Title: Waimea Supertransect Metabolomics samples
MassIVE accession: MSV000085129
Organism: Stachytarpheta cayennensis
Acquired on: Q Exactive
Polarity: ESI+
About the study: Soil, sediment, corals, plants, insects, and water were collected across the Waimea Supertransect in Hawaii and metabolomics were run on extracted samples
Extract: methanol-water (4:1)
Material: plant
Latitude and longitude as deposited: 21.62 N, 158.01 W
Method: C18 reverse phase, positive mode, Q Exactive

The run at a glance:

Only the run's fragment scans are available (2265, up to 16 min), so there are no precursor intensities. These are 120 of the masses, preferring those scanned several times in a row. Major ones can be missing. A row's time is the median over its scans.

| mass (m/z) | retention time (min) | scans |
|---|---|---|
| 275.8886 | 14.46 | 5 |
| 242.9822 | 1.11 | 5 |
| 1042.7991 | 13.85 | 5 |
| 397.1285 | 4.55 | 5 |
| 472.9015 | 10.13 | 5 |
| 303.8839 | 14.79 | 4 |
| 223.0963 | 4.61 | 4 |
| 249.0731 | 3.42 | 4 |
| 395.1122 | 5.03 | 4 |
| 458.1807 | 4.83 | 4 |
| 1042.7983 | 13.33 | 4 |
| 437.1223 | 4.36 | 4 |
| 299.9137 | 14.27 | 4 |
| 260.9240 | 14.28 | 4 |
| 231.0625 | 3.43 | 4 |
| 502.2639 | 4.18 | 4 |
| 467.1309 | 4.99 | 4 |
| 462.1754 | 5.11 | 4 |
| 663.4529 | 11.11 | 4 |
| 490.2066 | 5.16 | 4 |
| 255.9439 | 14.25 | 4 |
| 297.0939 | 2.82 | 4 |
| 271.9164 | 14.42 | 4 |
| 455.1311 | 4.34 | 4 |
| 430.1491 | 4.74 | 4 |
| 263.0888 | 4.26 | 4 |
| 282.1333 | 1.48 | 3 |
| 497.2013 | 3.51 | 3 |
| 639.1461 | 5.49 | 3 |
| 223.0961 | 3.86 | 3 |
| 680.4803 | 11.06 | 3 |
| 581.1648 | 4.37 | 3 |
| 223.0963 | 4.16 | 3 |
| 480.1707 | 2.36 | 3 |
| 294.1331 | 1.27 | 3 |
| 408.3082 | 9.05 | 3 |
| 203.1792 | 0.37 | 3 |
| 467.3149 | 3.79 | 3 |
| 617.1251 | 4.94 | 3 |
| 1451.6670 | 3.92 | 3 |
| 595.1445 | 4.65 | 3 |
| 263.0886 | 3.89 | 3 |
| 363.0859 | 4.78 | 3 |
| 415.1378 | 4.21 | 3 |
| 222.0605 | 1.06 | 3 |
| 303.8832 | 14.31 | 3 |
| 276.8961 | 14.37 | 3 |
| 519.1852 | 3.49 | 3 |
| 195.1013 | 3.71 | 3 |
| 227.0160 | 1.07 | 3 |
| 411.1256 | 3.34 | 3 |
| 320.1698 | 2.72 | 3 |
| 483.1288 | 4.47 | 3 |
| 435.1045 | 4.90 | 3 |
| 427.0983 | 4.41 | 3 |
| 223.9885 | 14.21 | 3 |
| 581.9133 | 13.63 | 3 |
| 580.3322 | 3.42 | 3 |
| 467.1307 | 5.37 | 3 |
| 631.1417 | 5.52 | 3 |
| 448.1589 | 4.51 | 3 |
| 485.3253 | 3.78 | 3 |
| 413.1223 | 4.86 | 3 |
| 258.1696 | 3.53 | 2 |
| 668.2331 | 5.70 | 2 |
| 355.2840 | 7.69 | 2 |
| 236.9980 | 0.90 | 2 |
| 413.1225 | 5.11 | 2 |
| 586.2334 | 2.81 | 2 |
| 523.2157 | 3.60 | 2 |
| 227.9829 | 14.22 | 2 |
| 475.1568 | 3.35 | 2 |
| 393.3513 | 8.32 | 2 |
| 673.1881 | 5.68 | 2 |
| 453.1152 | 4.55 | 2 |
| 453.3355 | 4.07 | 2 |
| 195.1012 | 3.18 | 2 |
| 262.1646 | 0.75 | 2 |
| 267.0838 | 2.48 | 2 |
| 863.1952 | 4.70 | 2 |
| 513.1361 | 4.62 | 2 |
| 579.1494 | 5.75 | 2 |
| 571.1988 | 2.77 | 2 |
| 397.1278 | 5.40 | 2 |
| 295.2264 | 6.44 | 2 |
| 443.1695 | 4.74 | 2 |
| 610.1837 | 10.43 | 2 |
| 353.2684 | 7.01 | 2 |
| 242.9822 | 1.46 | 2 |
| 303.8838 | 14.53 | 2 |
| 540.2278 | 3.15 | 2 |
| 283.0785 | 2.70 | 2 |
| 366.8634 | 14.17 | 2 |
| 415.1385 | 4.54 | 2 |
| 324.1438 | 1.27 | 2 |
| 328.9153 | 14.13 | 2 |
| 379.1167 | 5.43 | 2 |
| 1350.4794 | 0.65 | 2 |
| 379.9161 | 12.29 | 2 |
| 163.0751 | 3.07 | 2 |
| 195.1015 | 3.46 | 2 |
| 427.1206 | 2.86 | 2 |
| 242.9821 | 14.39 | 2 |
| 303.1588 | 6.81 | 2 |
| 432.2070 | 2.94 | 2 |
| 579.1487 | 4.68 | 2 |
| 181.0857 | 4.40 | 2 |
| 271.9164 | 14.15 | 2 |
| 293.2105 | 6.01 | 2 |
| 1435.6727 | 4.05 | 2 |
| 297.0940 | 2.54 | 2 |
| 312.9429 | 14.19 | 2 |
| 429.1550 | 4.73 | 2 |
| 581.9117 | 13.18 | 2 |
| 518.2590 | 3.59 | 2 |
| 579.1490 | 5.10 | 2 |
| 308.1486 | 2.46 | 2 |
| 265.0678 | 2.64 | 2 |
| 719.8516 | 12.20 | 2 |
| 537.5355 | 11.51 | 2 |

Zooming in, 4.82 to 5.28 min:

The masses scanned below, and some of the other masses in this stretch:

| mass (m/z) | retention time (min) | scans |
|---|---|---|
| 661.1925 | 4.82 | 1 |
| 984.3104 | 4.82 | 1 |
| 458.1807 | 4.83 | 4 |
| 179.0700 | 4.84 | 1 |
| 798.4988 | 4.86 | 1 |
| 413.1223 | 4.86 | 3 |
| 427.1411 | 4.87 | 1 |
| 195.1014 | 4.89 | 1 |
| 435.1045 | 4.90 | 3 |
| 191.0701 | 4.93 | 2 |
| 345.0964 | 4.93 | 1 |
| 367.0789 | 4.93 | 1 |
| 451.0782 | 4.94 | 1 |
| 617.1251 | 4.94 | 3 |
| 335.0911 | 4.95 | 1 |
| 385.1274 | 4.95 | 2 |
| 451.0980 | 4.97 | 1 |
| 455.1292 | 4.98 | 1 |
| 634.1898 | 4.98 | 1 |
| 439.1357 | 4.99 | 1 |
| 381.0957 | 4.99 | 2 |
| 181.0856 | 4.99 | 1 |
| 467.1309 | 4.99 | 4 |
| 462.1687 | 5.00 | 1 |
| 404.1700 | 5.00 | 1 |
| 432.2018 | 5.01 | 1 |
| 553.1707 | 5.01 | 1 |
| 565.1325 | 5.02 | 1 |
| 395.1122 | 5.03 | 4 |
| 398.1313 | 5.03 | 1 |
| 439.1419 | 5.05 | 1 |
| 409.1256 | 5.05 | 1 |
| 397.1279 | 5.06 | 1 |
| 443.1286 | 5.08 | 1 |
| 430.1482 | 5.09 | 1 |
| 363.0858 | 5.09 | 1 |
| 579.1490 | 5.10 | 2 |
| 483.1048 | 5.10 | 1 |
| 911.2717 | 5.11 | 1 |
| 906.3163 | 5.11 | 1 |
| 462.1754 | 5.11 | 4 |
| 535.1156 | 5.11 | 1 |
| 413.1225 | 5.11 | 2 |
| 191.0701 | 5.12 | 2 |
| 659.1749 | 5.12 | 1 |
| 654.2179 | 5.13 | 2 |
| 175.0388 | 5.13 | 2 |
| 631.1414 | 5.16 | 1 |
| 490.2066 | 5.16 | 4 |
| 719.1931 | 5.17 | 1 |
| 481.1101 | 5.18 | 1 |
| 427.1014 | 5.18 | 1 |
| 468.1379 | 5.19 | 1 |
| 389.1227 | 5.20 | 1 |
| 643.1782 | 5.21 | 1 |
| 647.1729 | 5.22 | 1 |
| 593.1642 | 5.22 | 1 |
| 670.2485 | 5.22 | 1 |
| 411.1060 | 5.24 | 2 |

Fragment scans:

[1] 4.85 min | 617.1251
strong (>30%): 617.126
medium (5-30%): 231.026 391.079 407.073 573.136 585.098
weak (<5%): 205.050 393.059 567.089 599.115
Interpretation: Best ion formula, uncertain: C30H26NaO13+.
Peak assignments:
- 205.050: C11H9O4+
- 231.026: C10H8NaO5+
- 391.079: C20H16NaO7+
- 393.059: C19H14NaO8+
- 407.073: C20H16NaO8+
- 573.136: C29H26NaO11+ (loss of CO2)
- 599.115: C30H24NaO12+ (loss of H2O)
- 617.126: C30H26NaO13+ (precursor)

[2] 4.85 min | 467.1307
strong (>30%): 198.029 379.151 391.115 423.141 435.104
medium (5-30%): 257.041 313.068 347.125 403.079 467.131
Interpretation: C23H24NaO9+; most likely C23H24O9 as [M+Na]+. No structure assigned.
Peak assignments:
- 198.029: C10H7NaO3+•
- 257.041: C12H10NaO5+
- 347.125: C20H20NaO4+
- 379.151: C21H24NaO5+ (loss of C2O4)
- 391.115: C21H20NaO6+ (loss of C2H4O3)
- 423.141: C22H24NaO7+ (loss of CO2)
- 435.104: C22H20NaO8+ (loss of CH4O)
- 467.131: C23H24NaO9+ (precursor)

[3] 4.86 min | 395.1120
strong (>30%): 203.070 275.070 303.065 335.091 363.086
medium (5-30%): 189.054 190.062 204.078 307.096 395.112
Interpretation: Ion formula C22H19O7+; adduct and structure open.
Peak assignments:
- 189.054: C11H9O3+
- 190.062: C11H10O3+•
- 203.070: C12H11O3+
- 204.078: C12H12O3+•
- 275.070: C18H11O3+
- 303.065: C19H11O4+ (loss of C3H8O3)
- 307.096: C19H15O4+ (loss of C3H4O3)
- 335.091: C20H15O5+ (loss of C2H4O2)
- 363.086: C21H15O6+ (loss of CH4O)
- 395.112: C22H19O7+ (precursor)

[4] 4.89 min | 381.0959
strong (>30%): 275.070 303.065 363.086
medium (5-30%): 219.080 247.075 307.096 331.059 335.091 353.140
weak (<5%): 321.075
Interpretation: Best ion formula, uncertain: C21H17O7+.
Peak assignments:
- 219.080: C16H11O+
- 247.075: C17H11O2+
- 275.070: C18H11O3+
- 303.065: C19H11O4+ (loss of C2H6O3)
- 307.096: C19H15O4+ (loss of C2H2O3)
- 321.075: C19H13O5+ (loss of C2H4O2)
- 331.059: C20H11O5+
- 335.091: C20H15O5+ (loss of CH2O2)
- 363.086: C21H15O6+ (loss of H2O)

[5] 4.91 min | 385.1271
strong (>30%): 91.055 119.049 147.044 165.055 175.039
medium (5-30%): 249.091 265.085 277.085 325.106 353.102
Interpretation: Ion formula C21H21O7+; adduct and structure open.
Peak assignments:
- 91.055: C7H7+
- 119.049: C8H7O+
- 147.044: C9H7O2+
- 165.055: C9H9O3+
- 175.039: C10H7O3+
- 249.091: C17H13O2+
- 265.085: C17H13O3+
- 277.085: C18H13O3+
- 325.106: C19H17O5+ (loss of C2H4O2)
- 353.102: C20H17O6+ (loss of CH4O)

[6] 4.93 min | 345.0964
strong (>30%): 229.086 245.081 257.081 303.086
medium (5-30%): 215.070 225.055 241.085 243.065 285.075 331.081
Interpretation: C18H17O7+; most likely C18H16O7 as [M+H]+. No structure assigned.
Peak assignments:
- 215.070: C13H11O3+
- 225.055: C14H9O3+
- 229.086: C14H13O3+
- 241.085: C15H13O3+
- 243.065: C14H11O4+
- 245.081: C14H13O4+
- 257.081: C15H13O4+ (loss of C3H4O3)
- 285.075: C16H13O5+ (loss of C2H4O2)
- 303.086: C16H15O6+ (loss of C2H2O)
- 331.081: C17H15O7+ (loss of CH2)
Ranked candidates for C18H16O7 [M+H]+:
- Trypacidin, COC(=O)C1=CC(=O)C=C(OC)C12Oc1cc(C)cc(OC)c1C2=O, p=0.10
- COC(=O)C12Oc3cc(C)cc(O)c3C(=O)C1=CC=CC2OC(C)=O, p=0.05
- COC(=O)c1c(O)cc2c(c1C)Oc1cc(OC)cc(C)c1C(=O)O2 (in silico), p=0.03
- something else, p=0.82

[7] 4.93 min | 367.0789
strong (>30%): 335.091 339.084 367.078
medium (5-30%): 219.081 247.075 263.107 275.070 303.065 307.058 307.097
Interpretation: Elutes with scan 6, and the two masses fit one molecule, C18H16O7, as [M+H]+ there and [M+Na]+ here. So this ion is probably C18H16NaO7+.
Peak assignments:
- 219.081: C16H11O+
- 247.075: C17H11O2+
- 275.070: C18H11O3+
- 307.058: C16H12NaO5+ (loss of C2H4O2)
- 339.084: C17H16NaO6+ (loss of CO)
- 367.078: C18H16NaO7+ (precursor)

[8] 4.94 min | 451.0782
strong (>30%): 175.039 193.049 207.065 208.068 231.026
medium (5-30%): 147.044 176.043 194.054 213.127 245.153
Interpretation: Best ion formula, uncertain: C22H20KO8+. Another ion of the same compound would help confirm this.
Peak assignments:
- 147.044: C9H7O2+
- 175.039: C10H7O3+
- 193.049: C10H9O4+
- 207.065: C11H11O4+
- 213.127: C15H17O+
- 231.026: C7H12KO6+

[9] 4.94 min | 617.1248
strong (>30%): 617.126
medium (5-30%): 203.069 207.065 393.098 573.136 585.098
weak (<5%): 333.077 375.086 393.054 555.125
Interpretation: Best ion formula, uncertain: C30H26NaO13+. A better scan would help confirm this.

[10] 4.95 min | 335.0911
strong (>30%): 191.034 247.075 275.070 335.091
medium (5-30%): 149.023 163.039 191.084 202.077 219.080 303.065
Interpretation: Ion formula C20H15O5+; adduct and structure open.
Peak assignments:
- 149.023: C8H5O3+
- 163.039: C9H7O3+
- 191.034: C10H7O4+
- 219.080: C16H11O+
- 247.075: C17H11O2+ (loss of C3H4O3)
- 275.070: C18H11O3+ (loss of C2H4O2)
- 303.065: C19H11O4+ (loss of CH4O)
- 335.091: C20H15O5+ (precursor)

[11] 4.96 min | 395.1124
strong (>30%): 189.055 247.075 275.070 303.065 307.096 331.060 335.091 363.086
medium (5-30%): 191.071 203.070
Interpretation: Ion formula C22H19O7+; adduct and structure open.
Peak assignments:
- 189.055: C11H9O3+
- 191.071: C11H11O3+
- 203.070: C12H11O3+
- 247.075: C17H11O2+
- 275.070: C18H11O3+
- 303.065: C19H11O4+ (loss of C3H8O3)
- 307.096: C19H15O4+ (loss of C3H4O3)
- 331.060: C20H11O5+
- 335.091: C20H15O5+ (loss of C2H4O2)
- 363.086: C21H15O6+ (loss of CH4O)

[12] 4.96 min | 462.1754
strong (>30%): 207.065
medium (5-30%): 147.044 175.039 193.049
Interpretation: Best ion formula, uncertain: C23H28NO9+.
Peak assignments:
- 147.044: C9H7O2+
- 175.039: C10H7O3+
- 193.049: C10H9O4+
- 207.065: C11H11O4+

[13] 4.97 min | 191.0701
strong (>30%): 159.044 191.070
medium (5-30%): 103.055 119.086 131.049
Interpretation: Level 3: related to the [M+H-H2O]+ ion of Sinapyl alcohol, COc1cc(C=CCO)cc(OC)c1O, with -H2 (-2.0157 Da). Ion formula C11H11O3+. The scaffold is a hypothesis.
Peak assignments:
- 103.055: C8H7+ (loss of C3H4O3)
- 119.086: C9H11+ (loss of C2O3)
- 131.049: C9H7O+ (loss of C2H4O2)
- 159.044: C10H7O2+ (loss of CH4O)
- 191.070: C11H11O3+ (precursor)

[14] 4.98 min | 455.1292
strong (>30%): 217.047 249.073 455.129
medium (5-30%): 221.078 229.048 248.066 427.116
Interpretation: C22H24NaO9+; most likely C22H24O9 as [M+Na]+. No structure assigned.
Peak assignments:
- 217.047: C10H10NaO4+
- 221.078: C10H14NaO4+
- 229.048: C11H10NaO4+
- 249.073: C11H14NaO5+
- 455.129: C22H24NaO9+ (precursor)

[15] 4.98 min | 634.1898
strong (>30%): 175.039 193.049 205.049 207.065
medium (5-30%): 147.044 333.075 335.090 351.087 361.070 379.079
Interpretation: Best ion formula, uncertain: C33H32NO12+.
Peak assignments:
- 147.044: C9H7O2+
- 175.039: C10H7O3+
- 193.049: C10H9O4+
- 205.049: C11H9O4+
- 207.065: C11H11O4+
- 333.075: C20H13O5+
- 351.087: C20H15O6+
- 361.070: C21H13O6+

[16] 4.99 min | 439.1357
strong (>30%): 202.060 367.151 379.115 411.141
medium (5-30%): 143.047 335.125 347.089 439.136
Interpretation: C22H24NaO8+; most likely C22H24O8 as [M+Na]+. No structure assigned.
Peak assignments:
- 143.047: C8H8NaO+
- 202.060: C10H11NaO3+•
- 335.125: C19H20NaO4+
- 347.089: C19H16NaO5+ (loss of C3H8O3)
- 367.151: C20H24NaO5+ (loss of C2O3)
- 379.115: C20H20NaO6+ (loss of C2H4O2)
- 411.141: C21H24NaO7+ (loss of CO)
- 439.136: C22H24NaO8+ (precursor)

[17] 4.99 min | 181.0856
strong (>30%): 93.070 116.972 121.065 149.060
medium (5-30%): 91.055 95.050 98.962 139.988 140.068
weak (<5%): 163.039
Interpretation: Ion formula C10H13O3+; adduct and structure open.
Peak assignments:
- 91.055: C7H7+ (loss of C3H6O3)
- 93.070: C7H9+ (loss of C3H4O3)
- 95.050: C6H7O+ (loss of C4H6O2)
- 121.065: C8H9O+ (loss of C2H4O2)
- 149.060: C9H9O2+ (loss of CH4O)

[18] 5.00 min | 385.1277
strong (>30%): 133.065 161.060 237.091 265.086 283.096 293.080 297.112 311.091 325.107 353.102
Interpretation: Ion formula C21H21O7+; adduct and structure open.
Peak assignments:
- 133.065: C9H9O+
- 161.060: C10H9O2+
- 237.091: C16H13O2+
- 265.086: C17H13O3+
- 283.096: C17H15O4+
- 293.080: C18H13O4+ (loss of C3H8O3)
- 297.112: C18H17O4+ (loss of C3H4O3)
- 311.091: C18H15O5+ (loss of C3H6O2)
- 325.107: C19H17O5+ (loss of C2H4O2)
- 353.102: C20H17O6+ (loss of CH4O)

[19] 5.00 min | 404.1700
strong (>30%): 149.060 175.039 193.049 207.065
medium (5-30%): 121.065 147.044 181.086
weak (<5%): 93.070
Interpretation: Ion formula C21H26NO7+; adduct and structure open.
Peak assignments:
- 93.070: C7H9+
- 121.065: C8H9O+
- 147.044: C9H7O2+
- 149.060: C9H9O2+
- 175.039: C10H7O3+
- 181.086: C10H13O3+
- 193.049: C10H9O4+
- 207.065: C11H11O4+

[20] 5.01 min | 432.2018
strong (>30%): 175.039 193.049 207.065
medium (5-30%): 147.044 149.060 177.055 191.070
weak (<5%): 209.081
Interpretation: C23H30NO7+; most likely C23H26O7 as [M+NH4]+. No structure assigned.
Peak assignments:
- 147.044: C9H7O2+
- 149.060: C9H9O2+
- 175.039: C10H7O3+
- 177.055: C10H9O3+
- 191.070: C11H11O3+
- 193.049: C10H9O4+
- 207.065: C11H11O4+
- 209.081: C11H13O4+

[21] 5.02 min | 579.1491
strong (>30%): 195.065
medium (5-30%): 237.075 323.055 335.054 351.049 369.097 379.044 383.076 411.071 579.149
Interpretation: C30H27O12+; most likely C30H26O12 as [M+H]+. No structure assigned.
Peak assignments:
- 195.065: C10H11O4+
- 237.075: C12H13O5+
- 323.055: C18H11O6+
- 335.054: C19H11O6+
- 351.049: C19H11O7+
- 369.097: C20H17O7+
- 379.044: C20H11O8+
- 383.076: C20H15O8+
- 411.071: C21H15O9+
- 579.149: C30H27O12+ (precursor)

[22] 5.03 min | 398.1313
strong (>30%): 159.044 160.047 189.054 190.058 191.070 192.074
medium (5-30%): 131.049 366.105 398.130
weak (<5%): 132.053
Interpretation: Ion formula C22H21O7+; adduct and structure open. The selected precursor is its M+1 isotope peak.

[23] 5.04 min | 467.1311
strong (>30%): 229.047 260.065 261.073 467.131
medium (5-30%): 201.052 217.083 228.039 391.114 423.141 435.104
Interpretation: C23H24NaO9+; most likely C23H24O9 as [M+Na]+. No structure assigned.
Peak assignments:
- 201.052: C10H10NaO3+
- 217.083: C11H14NaO3+
- 228.039: C11H9NaO4+•
- 229.047: C11H10NaO4+
- 260.065: C12H13NaO5+•
- 261.073: C12H14NaO5+
- 423.141: C22H24NaO7+ (loss of CO2)
- 435.104: C22H20NaO8+ (loss of CH4O)
- 467.131: C23H24NaO9+ (precursor)

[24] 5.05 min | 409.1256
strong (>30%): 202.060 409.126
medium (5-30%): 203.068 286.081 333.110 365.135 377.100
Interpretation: C21H22NaO7+; most likely C21H22O7 as [M+Na]+. No structure assigned.
Peak assignments:
- 202.060: C10H11NaO3+•
- 203.068: C10H12NaO3+
- 286.081: C14H15NaO5+•
- 333.110: C19H18NaO4+ (loss of C2H4O3)
- 365.135: C20H22NaO5+ (loss of CO2)
- 377.100: C20H18NaO6+ (loss of CH4O)
- 409.126: C21H22NaO7+ (precursor)

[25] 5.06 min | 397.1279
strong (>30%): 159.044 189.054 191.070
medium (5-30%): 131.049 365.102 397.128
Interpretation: Ion formula C22H21O7+; adduct and structure open.
Peak assignments:
- 131.049: C9H7O+
- 159.044: C10H7O2+
- 189.054: C11H9O3+
- 191.070: C11H11O3+
- 365.102: C21H17O6+ (loss of CH4O)
- 397.128: C22H21O7+ (precursor)

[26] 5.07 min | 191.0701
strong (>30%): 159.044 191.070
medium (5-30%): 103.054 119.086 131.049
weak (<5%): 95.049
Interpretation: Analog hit: Sinapyl alcohol | COc1cc(C=CCO)cc(OC)c1O | [M+H-H2O]+ | delta -2.0157 | -H2. Ion formula C11H11O3+. The scaffold is a hypothesis.
Peak assignments:
- 95.049: C6H7O+ (loss of C5H4O2)
- 103.054: C8H7+ (loss of C3H4O3)
- 119.086: C9H11+ (loss of C2O3)
- 131.049: C9H7O+ (loss of C2H4O2)
- 159.044: C10H7O2+ (loss of CH4O)
- 191.070: C11H11O3+ (precursor)

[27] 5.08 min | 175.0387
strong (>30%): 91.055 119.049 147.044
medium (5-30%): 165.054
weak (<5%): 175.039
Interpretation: Ion formula C10H7O3+; adduct and structure open.
Peak assignments:
- 91.055: C7H7+ (loss of C3O3)
- 119.049: C8H7O+ (loss of C2O2)
- 147.044: C9H7O2+ (loss of CO)
- 175.039: C10H7O3+ (precursor)

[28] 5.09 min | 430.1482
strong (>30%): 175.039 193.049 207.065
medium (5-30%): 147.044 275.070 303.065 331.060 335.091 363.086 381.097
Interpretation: Ion formula C22H24NO8+; adduct and structure open.
Peak assignments:
- 147.044: C9H7O2+
- 175.039: C10H7O3+
- 193.049: C10H9O4+
- 207.065: C11H11O4+
- 303.065: C19H11O4+
- 331.060: C20H11O5+
- 335.091: C20H15O5+
- 363.086: C21H15O6+
- 381.097: C21H17O7+

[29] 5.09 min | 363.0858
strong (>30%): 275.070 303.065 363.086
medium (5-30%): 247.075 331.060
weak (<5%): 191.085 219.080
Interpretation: Best ion formula, uncertain: C21H15O6+.
Peak assignments:
- 191.085: C15H11+
- 219.080: C16H11O+
- 247.075: C17H11O2+
- 275.070: C18H11O3+ (loss of C3H4O3)
- 303.065: C19H11O4+ (loss of C2H4O2)
- 331.060: C20H11O5+ (loss of CH4O)
- 363.086: C21H15O6+ (precursor)

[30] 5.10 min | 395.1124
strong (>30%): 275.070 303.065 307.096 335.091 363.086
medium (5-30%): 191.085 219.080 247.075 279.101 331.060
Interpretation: Ion formula C22H19O7+; adduct and structure open.
Peak assignments:
- 191.085: C15H11+
- 219.080: C16H11O+
- 247.075: C17H11O2+
- 275.070: C18H11O3+
- 279.101: C18H15O3+
- 303.065: C19H11O4+ (loss of C3H8O3)
- 307.096: C19H15O4+ (loss of C3H4O3)
- 331.060: C20H11O5+
- 335.091: C20H15O5+ (loss of C2H4O2)
- 363.086: C21H15O6+ (loss of CH4O)

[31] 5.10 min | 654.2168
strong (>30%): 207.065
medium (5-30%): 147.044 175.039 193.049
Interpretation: C33H36NO13+; most likely C33H32O13 as [M+NH4]+. No structure assigned.
Peak assignments:
- 147.044: C9H7O2+
- 175.039: C10H7O3+
- 193.049: C10H9O4+
- 207.065: C11H11O4+

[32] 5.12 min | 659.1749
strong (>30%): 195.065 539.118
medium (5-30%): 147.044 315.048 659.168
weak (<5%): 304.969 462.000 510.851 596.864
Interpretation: Comes out with scan 31, and the two masses fit one molecule, C33H32O13, as [M+NH4]+ there and [M+Na]+ here. So this ion is probably C33H32NaO13+.
Peak assignments:
- 147.044: C9H7O2+
- 195.065: C10H11O4+
- 315.048: C14H12NaO7+
- 659.168: C33H32NaO13+ (precursor)

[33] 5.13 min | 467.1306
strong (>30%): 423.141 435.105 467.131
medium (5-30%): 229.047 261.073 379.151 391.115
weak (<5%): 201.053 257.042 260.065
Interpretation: C23H24NaO9+; most likely C23H24O9 as [M+Na]+. No structure assigned.
Peak assignments:
- 201.053: C10H10NaO3+
- 229.047: C11H10NaO4+
- 257.042: C12H10NaO5+
- 260.065: C12H13NaO5+•
- 261.073: C12H14NaO5+
- 379.151: C21H24NaO5+ (loss of C2O4)
- 391.115: C21H20NaO6+ (loss of C2H4O3)
- 423.141: C22H24NaO7+ (loss of CO2)
- 435.105: C22H20NaO8+ (loss of CH4O)
- 467.131: C23H24NaO9+ (precursor)

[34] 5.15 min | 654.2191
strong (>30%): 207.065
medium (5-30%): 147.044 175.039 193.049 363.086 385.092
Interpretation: C33H36NO13+; most likely C33H32O13 as [M+NH4]+. No structure assigned.
Peak assignments:
- 147.044: C9H7O2+
- 175.039: C10H7O3+
- 193.049: C10H9O4+
- 207.065: C11H11O4+
- 363.086: C21H15O6+
- 385.092: C20H17O8+

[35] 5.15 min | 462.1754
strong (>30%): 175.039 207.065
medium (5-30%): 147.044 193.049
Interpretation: Best ion formula, uncertain: C23H28NO9+.
Peak assignments:
- 147.044: C9H7O2+
- 175.039: C10H7O3+
- 193.049: C10H9O4+
- 207.065: C11H11O4+

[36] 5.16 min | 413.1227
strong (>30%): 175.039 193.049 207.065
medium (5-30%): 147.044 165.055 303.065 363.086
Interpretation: Best ion formula, uncertain: C22H21O8+.
Peak assignments:
- 147.044: C9H7O2+
- 165.055: C9H9O3+
- 175.039: C10H7O3+
- 193.049: C10H9O4+
- 207.065: C11H11O4+
- 303.065: C19H11O4+
- 363.086: C21H15O6+

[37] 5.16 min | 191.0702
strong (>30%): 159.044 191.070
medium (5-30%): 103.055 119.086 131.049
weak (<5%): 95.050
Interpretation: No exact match. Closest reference: Sinapyl alcohol, COc1cc(C=CCO)cc(OC)c1O ([M+H-H2O]+ 193.0859), shifted by -2.0157 (-H2). Ion formula C11H11O3+. Treat the relationship as a lead only.
Peak assignments:
- 95.050: C6H7O+ (loss of C5H4O2)
- 103.055: C8H7+ (loss of C3H4O3)
- 119.086: C9H11+ (loss of C2O3)
- 131.049: C9H7O+ (loss of C2H4O2)
- 159.044: C10H7O2+ (loss of CH4O)
- 191.070: C11H11O3+ (precursor)

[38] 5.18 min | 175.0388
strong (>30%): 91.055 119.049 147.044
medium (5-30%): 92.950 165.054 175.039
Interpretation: Ion formula C10H7O3+; adduct and structure open.
Peak assignments:
- 91.055: C7H7+ (loss of C3O3)
- 119.049: C8H7O+ (loss of C2O2)
- 147.044: C9H7O2+ (loss of CO)
- 175.039: C10H7O3+ (precursor)

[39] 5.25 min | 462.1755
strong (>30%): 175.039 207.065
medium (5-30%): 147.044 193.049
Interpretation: Best ion formula, uncertain: C23H28NO9+.
Peak assignments:
- 147.044: C9H7O2+
- 175.039: C10H7O3+
- 193.049: C10H9O4+
- 207.065: C11H11O4+

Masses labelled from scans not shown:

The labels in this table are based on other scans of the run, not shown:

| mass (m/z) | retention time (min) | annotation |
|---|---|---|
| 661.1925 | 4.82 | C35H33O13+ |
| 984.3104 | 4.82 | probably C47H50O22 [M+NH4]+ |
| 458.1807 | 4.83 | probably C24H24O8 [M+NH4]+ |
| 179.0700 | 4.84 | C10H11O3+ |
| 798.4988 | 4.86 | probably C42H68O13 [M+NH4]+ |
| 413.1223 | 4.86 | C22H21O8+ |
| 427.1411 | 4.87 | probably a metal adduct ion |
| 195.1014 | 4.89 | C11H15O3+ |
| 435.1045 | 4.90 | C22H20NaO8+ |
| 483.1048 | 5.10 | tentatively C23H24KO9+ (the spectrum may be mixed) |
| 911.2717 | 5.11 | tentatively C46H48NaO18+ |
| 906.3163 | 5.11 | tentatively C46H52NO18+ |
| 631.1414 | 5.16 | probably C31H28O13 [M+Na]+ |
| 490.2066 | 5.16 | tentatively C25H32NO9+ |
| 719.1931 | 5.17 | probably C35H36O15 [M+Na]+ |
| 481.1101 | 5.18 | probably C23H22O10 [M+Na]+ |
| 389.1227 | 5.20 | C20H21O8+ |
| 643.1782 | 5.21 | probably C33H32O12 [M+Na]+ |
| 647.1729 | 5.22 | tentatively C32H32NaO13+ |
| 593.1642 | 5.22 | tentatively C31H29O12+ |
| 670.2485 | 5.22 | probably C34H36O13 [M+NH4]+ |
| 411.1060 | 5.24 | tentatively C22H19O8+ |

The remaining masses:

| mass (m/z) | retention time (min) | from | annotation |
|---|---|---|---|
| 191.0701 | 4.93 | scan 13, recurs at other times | C11H11O3+ (perhaps background, or a peak's tail) |
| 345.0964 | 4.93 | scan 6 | probably C18H16O7 [M+H]+ |
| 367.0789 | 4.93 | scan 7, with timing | probably [M+Na]+ of the molecule that gives 345.0964 (C18H16O7) |
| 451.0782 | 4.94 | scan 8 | tentatively C22H20KO8+ |
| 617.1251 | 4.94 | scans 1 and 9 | tentatively C30H26NaO13+ |
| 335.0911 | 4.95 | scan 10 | C20H15O5+ |
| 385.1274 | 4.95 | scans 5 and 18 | C21H21O7+ |
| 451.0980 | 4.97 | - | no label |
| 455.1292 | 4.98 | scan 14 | probably C22H24O9 [M+Na]+ |
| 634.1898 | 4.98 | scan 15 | tentatively C33H32NO12+ |
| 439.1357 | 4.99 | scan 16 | probably C22H24O8 [M+Na]+ |
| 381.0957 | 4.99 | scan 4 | tentatively C21H17O7+ |
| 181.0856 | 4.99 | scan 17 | C10H13O3+ |
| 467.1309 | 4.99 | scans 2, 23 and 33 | probably C23H24O9 [M+Na]+ |
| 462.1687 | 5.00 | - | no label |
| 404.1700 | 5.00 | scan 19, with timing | probably [M+NH4]+ of the molecule that gives 409.1256 (C21H22O7) |
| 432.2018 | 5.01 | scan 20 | probably C23H26O7 [M+NH4]+ |
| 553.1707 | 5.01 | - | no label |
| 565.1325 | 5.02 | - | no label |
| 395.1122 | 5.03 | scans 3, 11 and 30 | C22H19O7+ |
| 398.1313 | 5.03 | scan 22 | perhaps an isotope peak of C22H21O7+ |
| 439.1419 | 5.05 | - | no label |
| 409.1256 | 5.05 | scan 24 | probably C21H22O7 [M+Na]+ |
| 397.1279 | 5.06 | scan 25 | C22H21O7+ |
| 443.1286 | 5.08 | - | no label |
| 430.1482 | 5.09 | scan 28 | C22H24NO8+ |
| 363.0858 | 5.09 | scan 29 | tentatively C21H15O6+ |
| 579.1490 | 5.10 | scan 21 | probably C30H26O12 [M+H]+ |
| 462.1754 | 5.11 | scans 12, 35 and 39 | tentatively C23H28NO9+ |
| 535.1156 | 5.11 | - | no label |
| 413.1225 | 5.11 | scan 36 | tentatively C22H21O8+ |
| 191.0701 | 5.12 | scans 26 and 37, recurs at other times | C11H11O3+ (perhaps background, or a peak's tail) |
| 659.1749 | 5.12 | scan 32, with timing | probably [M+Na]+ of the molecule that gives 654.2179 (C33H32O13) |
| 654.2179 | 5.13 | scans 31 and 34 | probably C33H32O13 [M+NH4]+ |
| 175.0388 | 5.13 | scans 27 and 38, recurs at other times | C10H7O3+ (perhaps background, or a peak's tail) |
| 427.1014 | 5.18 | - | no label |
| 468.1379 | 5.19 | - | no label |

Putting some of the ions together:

- At 4.93 min, 2 masses probably come from one molecule, C18H16O7: 345.0964 [M+H]+ and 367.0789 [M+Na]+.
- At 5.05 min, 2 masses probably come from one molecule, C21H22O7: 409.1256 [M+Na]+ and 404.1700 [M+NH4]+.
- At 5.13 min, 2 masses probably come from one molecule, C33H32O13: 654.2179 [M+NH4]+ and 659.1749 [M+Na]+.